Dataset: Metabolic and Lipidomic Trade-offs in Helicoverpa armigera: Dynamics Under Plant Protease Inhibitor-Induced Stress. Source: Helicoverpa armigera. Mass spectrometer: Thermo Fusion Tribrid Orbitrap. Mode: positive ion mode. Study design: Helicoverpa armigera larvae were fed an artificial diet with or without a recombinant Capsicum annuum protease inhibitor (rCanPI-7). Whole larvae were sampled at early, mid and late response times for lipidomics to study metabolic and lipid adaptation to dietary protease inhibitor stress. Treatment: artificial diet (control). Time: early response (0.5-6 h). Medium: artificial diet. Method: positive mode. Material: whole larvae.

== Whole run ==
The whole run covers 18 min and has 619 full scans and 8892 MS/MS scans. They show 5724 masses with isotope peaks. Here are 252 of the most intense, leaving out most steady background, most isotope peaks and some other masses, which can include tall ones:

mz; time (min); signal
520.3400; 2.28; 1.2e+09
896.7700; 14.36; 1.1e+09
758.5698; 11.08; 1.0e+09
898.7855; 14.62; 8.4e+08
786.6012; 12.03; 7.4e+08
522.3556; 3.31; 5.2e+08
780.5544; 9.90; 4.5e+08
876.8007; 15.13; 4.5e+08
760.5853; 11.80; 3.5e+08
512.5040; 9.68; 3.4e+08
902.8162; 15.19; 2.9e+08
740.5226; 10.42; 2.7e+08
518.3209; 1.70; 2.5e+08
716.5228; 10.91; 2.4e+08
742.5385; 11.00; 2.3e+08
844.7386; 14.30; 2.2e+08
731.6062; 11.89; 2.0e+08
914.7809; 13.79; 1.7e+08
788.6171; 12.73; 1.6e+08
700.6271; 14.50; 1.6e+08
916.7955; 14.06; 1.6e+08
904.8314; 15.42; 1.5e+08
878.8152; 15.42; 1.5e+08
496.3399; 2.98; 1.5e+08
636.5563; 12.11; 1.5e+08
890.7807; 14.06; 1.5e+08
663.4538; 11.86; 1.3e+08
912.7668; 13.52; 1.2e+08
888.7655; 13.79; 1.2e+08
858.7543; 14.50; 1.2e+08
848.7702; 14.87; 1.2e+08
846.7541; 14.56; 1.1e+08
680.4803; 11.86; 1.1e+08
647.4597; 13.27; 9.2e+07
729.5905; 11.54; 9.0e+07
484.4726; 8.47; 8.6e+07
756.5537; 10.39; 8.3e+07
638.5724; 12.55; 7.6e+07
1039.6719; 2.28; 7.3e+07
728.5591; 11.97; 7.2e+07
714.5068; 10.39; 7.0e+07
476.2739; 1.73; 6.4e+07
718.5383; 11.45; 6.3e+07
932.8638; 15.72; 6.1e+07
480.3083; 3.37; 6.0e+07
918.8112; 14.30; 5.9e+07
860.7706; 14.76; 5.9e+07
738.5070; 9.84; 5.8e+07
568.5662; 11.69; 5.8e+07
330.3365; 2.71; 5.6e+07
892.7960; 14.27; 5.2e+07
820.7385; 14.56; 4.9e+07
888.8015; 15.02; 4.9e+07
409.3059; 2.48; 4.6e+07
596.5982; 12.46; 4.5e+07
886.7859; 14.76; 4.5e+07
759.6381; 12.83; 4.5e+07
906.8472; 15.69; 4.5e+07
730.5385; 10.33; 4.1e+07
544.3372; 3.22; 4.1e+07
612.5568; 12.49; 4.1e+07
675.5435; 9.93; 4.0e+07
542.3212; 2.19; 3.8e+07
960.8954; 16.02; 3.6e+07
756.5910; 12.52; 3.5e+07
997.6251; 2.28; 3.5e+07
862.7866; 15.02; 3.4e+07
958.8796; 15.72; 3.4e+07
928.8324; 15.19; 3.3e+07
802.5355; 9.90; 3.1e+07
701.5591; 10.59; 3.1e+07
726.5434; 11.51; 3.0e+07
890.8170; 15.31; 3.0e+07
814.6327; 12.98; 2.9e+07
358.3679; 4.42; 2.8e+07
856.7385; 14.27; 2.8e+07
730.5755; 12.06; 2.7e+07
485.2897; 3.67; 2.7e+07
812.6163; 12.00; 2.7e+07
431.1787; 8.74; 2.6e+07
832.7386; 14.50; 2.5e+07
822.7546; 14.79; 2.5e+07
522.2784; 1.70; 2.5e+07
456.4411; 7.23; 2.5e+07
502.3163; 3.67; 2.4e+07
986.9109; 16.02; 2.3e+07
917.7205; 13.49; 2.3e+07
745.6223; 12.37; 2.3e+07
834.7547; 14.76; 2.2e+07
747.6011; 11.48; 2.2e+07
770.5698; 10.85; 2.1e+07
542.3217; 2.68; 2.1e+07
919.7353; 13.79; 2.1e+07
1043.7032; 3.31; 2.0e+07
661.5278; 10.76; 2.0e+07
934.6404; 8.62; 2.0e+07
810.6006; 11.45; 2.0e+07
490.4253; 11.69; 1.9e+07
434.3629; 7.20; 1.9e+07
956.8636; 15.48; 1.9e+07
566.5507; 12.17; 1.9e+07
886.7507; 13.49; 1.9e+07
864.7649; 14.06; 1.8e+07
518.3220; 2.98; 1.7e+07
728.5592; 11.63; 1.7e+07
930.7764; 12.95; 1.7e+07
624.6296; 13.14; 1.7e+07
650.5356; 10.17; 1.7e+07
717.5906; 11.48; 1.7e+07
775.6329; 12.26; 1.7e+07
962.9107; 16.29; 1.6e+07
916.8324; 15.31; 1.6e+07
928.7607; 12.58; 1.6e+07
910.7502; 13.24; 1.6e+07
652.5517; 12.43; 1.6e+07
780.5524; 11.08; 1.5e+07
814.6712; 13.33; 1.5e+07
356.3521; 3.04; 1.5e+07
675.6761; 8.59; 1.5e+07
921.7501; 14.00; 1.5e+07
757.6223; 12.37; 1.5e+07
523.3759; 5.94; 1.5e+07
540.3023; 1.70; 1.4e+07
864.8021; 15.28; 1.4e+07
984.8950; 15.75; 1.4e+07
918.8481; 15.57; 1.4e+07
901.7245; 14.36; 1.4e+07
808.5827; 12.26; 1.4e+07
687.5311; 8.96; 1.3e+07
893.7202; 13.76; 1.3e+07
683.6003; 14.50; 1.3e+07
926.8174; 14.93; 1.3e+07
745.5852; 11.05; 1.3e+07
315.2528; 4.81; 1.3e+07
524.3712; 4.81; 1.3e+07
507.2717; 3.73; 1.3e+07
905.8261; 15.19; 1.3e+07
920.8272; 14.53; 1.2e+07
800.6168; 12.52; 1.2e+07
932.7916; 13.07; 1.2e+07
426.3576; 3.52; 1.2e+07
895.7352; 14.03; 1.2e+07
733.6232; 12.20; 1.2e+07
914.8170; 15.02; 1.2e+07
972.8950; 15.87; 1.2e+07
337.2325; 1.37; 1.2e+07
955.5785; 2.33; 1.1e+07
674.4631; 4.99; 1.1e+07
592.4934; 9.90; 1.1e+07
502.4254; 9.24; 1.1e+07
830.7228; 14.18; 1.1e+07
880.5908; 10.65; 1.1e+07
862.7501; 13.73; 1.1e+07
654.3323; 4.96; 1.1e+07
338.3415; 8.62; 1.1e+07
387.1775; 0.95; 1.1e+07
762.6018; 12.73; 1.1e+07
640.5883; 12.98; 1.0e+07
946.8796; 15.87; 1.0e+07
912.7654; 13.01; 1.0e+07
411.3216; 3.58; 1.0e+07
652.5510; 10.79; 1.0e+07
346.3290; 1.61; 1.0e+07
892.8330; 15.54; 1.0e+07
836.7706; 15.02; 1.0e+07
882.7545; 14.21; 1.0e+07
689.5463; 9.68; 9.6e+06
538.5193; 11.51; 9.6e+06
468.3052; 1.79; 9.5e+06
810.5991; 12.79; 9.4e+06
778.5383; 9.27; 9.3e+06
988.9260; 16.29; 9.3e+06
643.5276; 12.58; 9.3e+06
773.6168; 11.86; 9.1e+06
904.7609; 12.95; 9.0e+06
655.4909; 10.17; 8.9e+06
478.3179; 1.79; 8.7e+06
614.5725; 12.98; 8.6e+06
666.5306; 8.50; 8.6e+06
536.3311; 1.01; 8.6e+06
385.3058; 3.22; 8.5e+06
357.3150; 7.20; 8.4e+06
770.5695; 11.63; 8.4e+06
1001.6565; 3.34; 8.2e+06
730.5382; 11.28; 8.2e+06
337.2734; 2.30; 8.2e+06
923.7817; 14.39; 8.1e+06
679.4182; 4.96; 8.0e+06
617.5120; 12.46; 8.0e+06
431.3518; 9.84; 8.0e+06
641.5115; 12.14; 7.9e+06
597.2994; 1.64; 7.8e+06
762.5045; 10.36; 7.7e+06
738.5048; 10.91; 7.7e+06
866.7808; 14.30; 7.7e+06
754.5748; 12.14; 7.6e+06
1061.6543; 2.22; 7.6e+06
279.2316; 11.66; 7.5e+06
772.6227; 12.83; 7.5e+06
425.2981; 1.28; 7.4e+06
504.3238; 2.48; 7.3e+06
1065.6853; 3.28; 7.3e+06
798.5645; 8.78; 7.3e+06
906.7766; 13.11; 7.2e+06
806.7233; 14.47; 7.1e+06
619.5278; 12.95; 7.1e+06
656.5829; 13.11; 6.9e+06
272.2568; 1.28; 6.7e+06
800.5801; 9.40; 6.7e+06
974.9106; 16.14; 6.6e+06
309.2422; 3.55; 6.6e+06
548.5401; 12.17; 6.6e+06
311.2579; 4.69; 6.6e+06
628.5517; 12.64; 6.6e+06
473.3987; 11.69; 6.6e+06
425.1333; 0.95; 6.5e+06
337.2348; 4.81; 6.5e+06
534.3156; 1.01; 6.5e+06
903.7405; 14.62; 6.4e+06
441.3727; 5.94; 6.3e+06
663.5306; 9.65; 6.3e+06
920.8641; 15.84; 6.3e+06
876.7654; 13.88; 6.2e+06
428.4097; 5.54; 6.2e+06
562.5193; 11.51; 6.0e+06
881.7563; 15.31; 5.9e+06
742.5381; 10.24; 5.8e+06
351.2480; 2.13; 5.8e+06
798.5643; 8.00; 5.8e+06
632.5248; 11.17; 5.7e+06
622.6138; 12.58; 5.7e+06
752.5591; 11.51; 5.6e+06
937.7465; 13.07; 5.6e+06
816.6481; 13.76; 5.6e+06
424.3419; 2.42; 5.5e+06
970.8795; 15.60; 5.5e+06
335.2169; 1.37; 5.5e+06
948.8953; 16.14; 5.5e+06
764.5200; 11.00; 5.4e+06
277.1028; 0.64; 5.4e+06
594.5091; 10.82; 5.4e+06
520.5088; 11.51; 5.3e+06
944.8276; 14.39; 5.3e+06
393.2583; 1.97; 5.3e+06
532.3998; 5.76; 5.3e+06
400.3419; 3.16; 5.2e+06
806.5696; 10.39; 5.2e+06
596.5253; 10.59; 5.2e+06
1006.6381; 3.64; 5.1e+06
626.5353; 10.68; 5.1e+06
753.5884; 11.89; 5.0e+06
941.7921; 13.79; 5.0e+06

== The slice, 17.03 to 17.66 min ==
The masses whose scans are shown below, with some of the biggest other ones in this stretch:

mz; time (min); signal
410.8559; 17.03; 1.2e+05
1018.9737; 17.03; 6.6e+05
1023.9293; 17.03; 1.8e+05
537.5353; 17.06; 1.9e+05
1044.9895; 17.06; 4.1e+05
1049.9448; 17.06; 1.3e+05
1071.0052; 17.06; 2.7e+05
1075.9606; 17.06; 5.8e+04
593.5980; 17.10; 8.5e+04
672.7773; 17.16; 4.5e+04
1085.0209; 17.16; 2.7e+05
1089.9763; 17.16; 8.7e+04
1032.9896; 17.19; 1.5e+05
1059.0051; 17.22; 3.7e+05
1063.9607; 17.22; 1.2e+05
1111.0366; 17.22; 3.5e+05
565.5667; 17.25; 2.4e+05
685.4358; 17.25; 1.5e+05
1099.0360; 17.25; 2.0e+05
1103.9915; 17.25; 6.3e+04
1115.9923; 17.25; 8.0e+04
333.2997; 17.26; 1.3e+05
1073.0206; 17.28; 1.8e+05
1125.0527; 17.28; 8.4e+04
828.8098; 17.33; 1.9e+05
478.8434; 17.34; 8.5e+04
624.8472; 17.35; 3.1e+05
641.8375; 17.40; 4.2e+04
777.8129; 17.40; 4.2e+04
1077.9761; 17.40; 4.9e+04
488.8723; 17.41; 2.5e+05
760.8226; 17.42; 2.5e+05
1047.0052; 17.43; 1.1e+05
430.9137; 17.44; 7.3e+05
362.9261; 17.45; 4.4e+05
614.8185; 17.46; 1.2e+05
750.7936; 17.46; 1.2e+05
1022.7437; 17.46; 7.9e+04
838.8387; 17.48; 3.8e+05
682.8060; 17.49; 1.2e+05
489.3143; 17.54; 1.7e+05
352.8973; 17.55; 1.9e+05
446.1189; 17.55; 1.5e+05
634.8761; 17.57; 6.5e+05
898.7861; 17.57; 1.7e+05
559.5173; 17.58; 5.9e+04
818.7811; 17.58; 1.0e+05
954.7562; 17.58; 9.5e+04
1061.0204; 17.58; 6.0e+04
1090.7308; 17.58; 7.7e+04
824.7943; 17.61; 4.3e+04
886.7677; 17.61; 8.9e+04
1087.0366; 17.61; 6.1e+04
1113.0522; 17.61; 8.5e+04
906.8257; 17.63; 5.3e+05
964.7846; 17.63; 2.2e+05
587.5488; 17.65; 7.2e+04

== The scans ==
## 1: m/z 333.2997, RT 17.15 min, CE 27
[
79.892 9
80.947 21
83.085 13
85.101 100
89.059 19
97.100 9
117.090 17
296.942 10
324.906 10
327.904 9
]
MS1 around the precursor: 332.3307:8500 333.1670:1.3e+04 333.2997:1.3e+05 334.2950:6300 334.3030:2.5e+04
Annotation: Likely formula C19H40O4 ([M+H]+, ion C19H41O4+). Estimated probability 0.94.
Candidates for C19H40O4 [M+H]+, with the chance of each: 1-[1-(1-decoxypropan-2-yloxy)propan-2-yloxy]propan-2-ol, CCCCCCCCCCOCC(C)OCC(C)OCC(C)O: 0.26; 2-[2-(2-tridecoxyethoxy)ethoxy]ethanol, CCCCCCCCCCCCCOCCOCCOCCO: 0.11; CC(CO)OCC(C)OCC(C)OC(C)(C)C(C)CC(C)(C)C: 0.03; not listed: 0.60
Peak assignments: 83.085 = C6H11+; 85.101 = C6H13+; 97.100 = C7H13+; 117.090 = C6H13O2+

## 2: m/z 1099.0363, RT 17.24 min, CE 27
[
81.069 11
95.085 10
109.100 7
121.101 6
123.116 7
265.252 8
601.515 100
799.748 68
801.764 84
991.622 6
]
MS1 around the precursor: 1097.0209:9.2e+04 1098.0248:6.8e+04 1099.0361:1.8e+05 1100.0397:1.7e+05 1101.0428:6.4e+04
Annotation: Composition C71H136NO6+; not identified further. Estimated probability 0.99. Class: Glycerolipids.
Peak assignments: 81.069 = C6H9+; 95.085 = C7H11+; 109.100 = C8H13+; 121.101 = C9H13+; 123.116 = C9H15+; 265.252 = C18H33O+; 799.748 = C53H99O4+; 801.764 = C53H101O4+

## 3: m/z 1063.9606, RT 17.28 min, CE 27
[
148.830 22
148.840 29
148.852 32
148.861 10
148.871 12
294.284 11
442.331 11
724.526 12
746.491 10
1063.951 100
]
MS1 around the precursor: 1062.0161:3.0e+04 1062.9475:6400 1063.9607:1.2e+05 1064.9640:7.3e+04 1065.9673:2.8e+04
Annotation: Composition C68H128NaO6+; not identified further. Another ion of the same compound would help confirm this. Much of the strong signal is not assigned to this ion.

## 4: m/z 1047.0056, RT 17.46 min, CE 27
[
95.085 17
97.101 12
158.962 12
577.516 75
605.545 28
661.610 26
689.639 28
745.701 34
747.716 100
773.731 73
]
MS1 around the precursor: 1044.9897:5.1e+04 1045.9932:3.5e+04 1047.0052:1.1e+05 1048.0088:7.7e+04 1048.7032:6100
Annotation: Likely formula C67H128O6 ([M+NH4]+, ion C67H132NO6+). Estimated probability 0.77.
Peak assignments: 95.085 = C7H11+; 97.101 = C7H13+; 577.516 = C37H69O4+; 605.545 = C39H73O4+; 661.610 = C43H81O4+; 689.639 = C45H85O4+; 745.701 = C49H93O4+; 747.716 = C49H95O4+; 773.731 = C51H97O4+

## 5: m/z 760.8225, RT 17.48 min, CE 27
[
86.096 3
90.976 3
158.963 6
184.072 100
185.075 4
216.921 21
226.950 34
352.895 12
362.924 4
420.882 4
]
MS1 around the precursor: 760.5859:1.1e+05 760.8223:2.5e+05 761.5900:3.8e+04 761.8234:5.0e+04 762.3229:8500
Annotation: Reads as salt cluster ion (C10H10O20ClNa12+). Estimated probability 0.61.

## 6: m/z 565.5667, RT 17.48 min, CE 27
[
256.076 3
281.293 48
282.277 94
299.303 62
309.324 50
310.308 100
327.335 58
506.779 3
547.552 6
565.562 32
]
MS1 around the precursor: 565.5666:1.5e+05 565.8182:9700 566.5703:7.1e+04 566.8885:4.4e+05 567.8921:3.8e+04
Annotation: Tentatively N-[2-(hexadecanoylamino)ethyl]octadecanamide, CCCCCCCCCCCCCCCCCC(=O)NCCNC(=O)CCCCCCCCCCCCCCC or a related isomer (C36H72N2O2, [M+H]+). Estimated probability 0.64.
Peak assignments: 281.293 = C18H37N2+; 282.277 = C18H36NO+; 299.303 = C18H39N2O+; 309.324 = C20H41N2+; 310.308 = C20H40NO+; 327.335 = C20H43N2O+; 547.552 = C36H71N2O+ (H2O lost); 565.562 = C36H73N2O2+ precursor

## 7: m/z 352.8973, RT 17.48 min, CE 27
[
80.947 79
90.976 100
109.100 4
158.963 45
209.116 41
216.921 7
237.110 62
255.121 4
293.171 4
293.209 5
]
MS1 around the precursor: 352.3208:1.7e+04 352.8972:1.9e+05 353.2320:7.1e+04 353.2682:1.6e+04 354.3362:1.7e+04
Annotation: Likely inorganic or metal-containing ion. Estimated probability 0.80.

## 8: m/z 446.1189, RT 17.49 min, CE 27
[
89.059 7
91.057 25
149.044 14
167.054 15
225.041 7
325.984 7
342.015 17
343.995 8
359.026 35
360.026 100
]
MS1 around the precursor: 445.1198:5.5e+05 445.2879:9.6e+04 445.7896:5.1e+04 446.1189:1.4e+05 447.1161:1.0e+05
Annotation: Likely siloxane background ion. This scan alone may not settle the call. Estimated probability 0.93.

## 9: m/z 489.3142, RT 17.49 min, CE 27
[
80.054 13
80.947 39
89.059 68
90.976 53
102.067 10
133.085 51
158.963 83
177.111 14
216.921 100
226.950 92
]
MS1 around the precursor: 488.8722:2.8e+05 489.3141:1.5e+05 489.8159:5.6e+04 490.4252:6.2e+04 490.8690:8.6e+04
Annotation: Fragments with one fitting formula: 133.085 C6H13O3+, 89.059 C4H9O2+. Commonly read as 133.085 (polyethylene glycol unit), 89.059 (polyethylene glycol unit), though other structures fit. No formula scored well. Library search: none. The spectrum may be mixed.

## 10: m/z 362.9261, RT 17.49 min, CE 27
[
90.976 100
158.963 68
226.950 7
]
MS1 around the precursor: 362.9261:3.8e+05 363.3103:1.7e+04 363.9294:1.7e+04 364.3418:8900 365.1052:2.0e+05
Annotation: Likely salt cluster ion. Estimated probability 0.94.

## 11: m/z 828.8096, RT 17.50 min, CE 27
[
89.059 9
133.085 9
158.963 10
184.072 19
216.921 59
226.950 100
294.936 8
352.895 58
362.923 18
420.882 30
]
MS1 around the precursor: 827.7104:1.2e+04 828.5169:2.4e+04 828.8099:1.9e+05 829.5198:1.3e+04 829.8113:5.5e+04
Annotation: Reads as salt cluster ion (C11H11O22ClNa13+). Estimated probability 0.66.

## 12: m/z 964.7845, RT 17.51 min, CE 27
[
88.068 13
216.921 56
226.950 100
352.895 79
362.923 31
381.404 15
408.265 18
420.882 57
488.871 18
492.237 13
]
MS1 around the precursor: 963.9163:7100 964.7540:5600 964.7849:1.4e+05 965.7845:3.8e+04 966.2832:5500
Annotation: Reads as salt cluster ion (C13H13O26ClNa15+). Estimated probability 0.90.

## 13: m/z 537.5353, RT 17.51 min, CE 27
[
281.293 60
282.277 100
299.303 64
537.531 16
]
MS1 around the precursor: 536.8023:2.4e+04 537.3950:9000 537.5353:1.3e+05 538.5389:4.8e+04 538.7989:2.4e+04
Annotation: Likely N-[2-(hexadecanoylamino)ethyl]hexadecanamide, CCCCCCCCCCCCCCCC(=O)NCCNC(=O)CCCCCCCCCCCCCCC or a close isomer (C34H68N2O2, [M+H]+). Estimated probability 0.72. Class: Fatty Acyls.
Peak assignments: 281.293 = C18H37N2+; 282.277 = C18H36NO+; 299.303 = C18H39N2O+; 537.531 = C34H69N2O2+ precursor

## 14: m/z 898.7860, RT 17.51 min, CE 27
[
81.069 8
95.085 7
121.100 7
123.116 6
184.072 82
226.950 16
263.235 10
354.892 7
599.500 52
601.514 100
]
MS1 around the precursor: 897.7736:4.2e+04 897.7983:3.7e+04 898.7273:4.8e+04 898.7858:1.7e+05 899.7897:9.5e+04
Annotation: Fragments with one fitting formula: 123.116 C9H15+, 121.100 C9H13+, 95.085 C7H11+, 81.069 C6H9+. No formula scored well. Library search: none.

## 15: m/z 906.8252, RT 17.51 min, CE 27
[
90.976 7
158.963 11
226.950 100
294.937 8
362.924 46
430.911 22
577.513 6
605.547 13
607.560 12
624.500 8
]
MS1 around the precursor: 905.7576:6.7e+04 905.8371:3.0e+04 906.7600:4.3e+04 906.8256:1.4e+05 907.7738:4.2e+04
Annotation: Likely salt cluster ion. This scan alone may not settle the call. Estimated probability 0.88.

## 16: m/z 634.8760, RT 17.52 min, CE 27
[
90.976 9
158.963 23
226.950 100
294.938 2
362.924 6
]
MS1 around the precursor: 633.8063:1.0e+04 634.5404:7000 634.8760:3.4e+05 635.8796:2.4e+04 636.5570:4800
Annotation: Likely salt cluster ion. Estimated probability 0.80.

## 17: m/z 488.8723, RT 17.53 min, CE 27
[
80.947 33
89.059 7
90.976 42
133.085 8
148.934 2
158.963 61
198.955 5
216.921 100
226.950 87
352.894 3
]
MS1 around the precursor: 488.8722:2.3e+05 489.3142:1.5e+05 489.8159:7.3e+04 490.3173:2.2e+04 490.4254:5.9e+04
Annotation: Likely inorganic or metal-containing ion. Estimated probability 0.80.

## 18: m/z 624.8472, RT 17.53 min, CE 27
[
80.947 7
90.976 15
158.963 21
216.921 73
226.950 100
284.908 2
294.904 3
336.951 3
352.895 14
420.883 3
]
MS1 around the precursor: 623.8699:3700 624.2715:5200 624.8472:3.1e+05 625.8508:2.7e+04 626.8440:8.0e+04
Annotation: Likely inorganic or metal-containing ion. Estimated probability 0.80.

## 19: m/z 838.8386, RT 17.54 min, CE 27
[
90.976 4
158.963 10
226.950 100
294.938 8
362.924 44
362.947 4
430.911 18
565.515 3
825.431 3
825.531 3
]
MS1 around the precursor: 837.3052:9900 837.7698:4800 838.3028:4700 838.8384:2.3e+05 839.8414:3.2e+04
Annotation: Likely salt cluster ion. Estimated probability 0.89.

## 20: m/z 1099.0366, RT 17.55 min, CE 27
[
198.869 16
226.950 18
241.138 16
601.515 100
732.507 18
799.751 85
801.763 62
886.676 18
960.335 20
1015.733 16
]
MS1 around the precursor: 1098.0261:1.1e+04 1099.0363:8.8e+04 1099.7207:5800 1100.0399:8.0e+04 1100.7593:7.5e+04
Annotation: Tentative composition C71H136NO6+. Much of the strong signal is not assigned to this ion.

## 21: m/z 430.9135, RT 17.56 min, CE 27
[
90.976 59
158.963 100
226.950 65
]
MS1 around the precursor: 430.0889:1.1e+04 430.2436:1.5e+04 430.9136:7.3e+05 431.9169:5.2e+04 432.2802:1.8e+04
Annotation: Likely salt cluster ion. Estimated probability 0.84.

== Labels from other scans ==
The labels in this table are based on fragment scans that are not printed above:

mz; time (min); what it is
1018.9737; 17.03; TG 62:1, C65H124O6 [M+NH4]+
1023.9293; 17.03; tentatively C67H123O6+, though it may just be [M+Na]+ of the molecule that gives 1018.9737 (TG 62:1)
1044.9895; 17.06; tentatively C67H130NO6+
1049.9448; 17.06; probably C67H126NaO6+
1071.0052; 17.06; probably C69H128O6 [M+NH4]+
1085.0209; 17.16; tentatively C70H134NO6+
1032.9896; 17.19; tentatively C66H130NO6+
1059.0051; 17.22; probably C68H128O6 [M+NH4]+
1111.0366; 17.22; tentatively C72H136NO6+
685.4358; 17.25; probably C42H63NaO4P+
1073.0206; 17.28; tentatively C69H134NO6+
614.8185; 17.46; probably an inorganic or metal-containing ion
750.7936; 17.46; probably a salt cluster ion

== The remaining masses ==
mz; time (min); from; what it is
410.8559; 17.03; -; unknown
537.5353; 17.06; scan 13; likely N-[2-(hexadecanoylamino)ethyl]hexadecanamide or an isomer, C34H68N2O2 [M+H]+, usually a lab contaminant
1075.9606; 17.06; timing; probably [M+Na]+ of the molecule that gives 1071.0052 (C69H128O6)
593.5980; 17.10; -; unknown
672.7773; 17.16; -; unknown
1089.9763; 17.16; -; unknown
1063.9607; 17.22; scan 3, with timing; probably [M+Na]+ of the molecule that gives 1059.0051 (C68H128O6)
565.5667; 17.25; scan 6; tentatively N-[2-(hexadecanoylamino)ethyl]octadecanamide or an isomer, C36H72N2O2 [M+H]+, usually a lab contaminant
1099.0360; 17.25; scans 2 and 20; C71H136NO6+
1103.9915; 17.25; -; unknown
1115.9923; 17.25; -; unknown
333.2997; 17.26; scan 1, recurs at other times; probably C19H40O4 [M+H]+ (perhaps background, or a peak's tail)
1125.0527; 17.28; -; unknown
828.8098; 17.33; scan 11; probably a salt cluster ion
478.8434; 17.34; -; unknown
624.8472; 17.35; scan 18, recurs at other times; probably an inorganic or metal-containing ion (perhaps background, or a peak's tail)
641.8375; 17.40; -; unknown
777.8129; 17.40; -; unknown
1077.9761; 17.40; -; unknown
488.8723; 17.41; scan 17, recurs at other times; probably an inorganic or metal-containing ion (perhaps background, or a peak's tail)
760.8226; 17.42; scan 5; probably a salt cluster ion
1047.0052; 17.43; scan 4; probably C67H128O6 [M+NH4]+
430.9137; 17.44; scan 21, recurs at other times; probably a salt cluster ion (perhaps background, or a peak's tail)
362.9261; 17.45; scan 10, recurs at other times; probably a salt cluster ion (perhaps background, or a peak's tail)
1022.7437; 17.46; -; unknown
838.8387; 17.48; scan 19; probably a salt cluster ion
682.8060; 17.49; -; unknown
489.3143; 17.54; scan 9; unknown
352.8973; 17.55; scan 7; probably an inorganic or metal-containing ion
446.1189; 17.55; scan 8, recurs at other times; probably a siloxane background ion (perhaps background, or a peak's tail)
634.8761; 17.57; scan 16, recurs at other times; probably a salt cluster ion (perhaps background, or a peak's tail)
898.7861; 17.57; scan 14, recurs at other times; unknown (perhaps background, or a peak's tail)
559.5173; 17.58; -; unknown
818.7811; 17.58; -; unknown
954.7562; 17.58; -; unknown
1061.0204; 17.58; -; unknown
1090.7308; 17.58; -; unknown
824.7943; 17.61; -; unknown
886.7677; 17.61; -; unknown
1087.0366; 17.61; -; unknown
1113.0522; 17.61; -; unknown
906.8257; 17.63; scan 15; probably a salt cluster ion
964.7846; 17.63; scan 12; probably a salt cluster ion
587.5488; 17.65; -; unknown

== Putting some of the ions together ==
- At 17.06 min, 2 masses probably come from one molecule, C69H128O6: 1071.0052 [M+NH4]+ and 1075.9606 [M+Na]+.
- At 17.22 min, 2 masses probably come from one molecule, C68H128O6: 1059.0051 [M+NH4]+ and 1063.9607 [M+Na]+.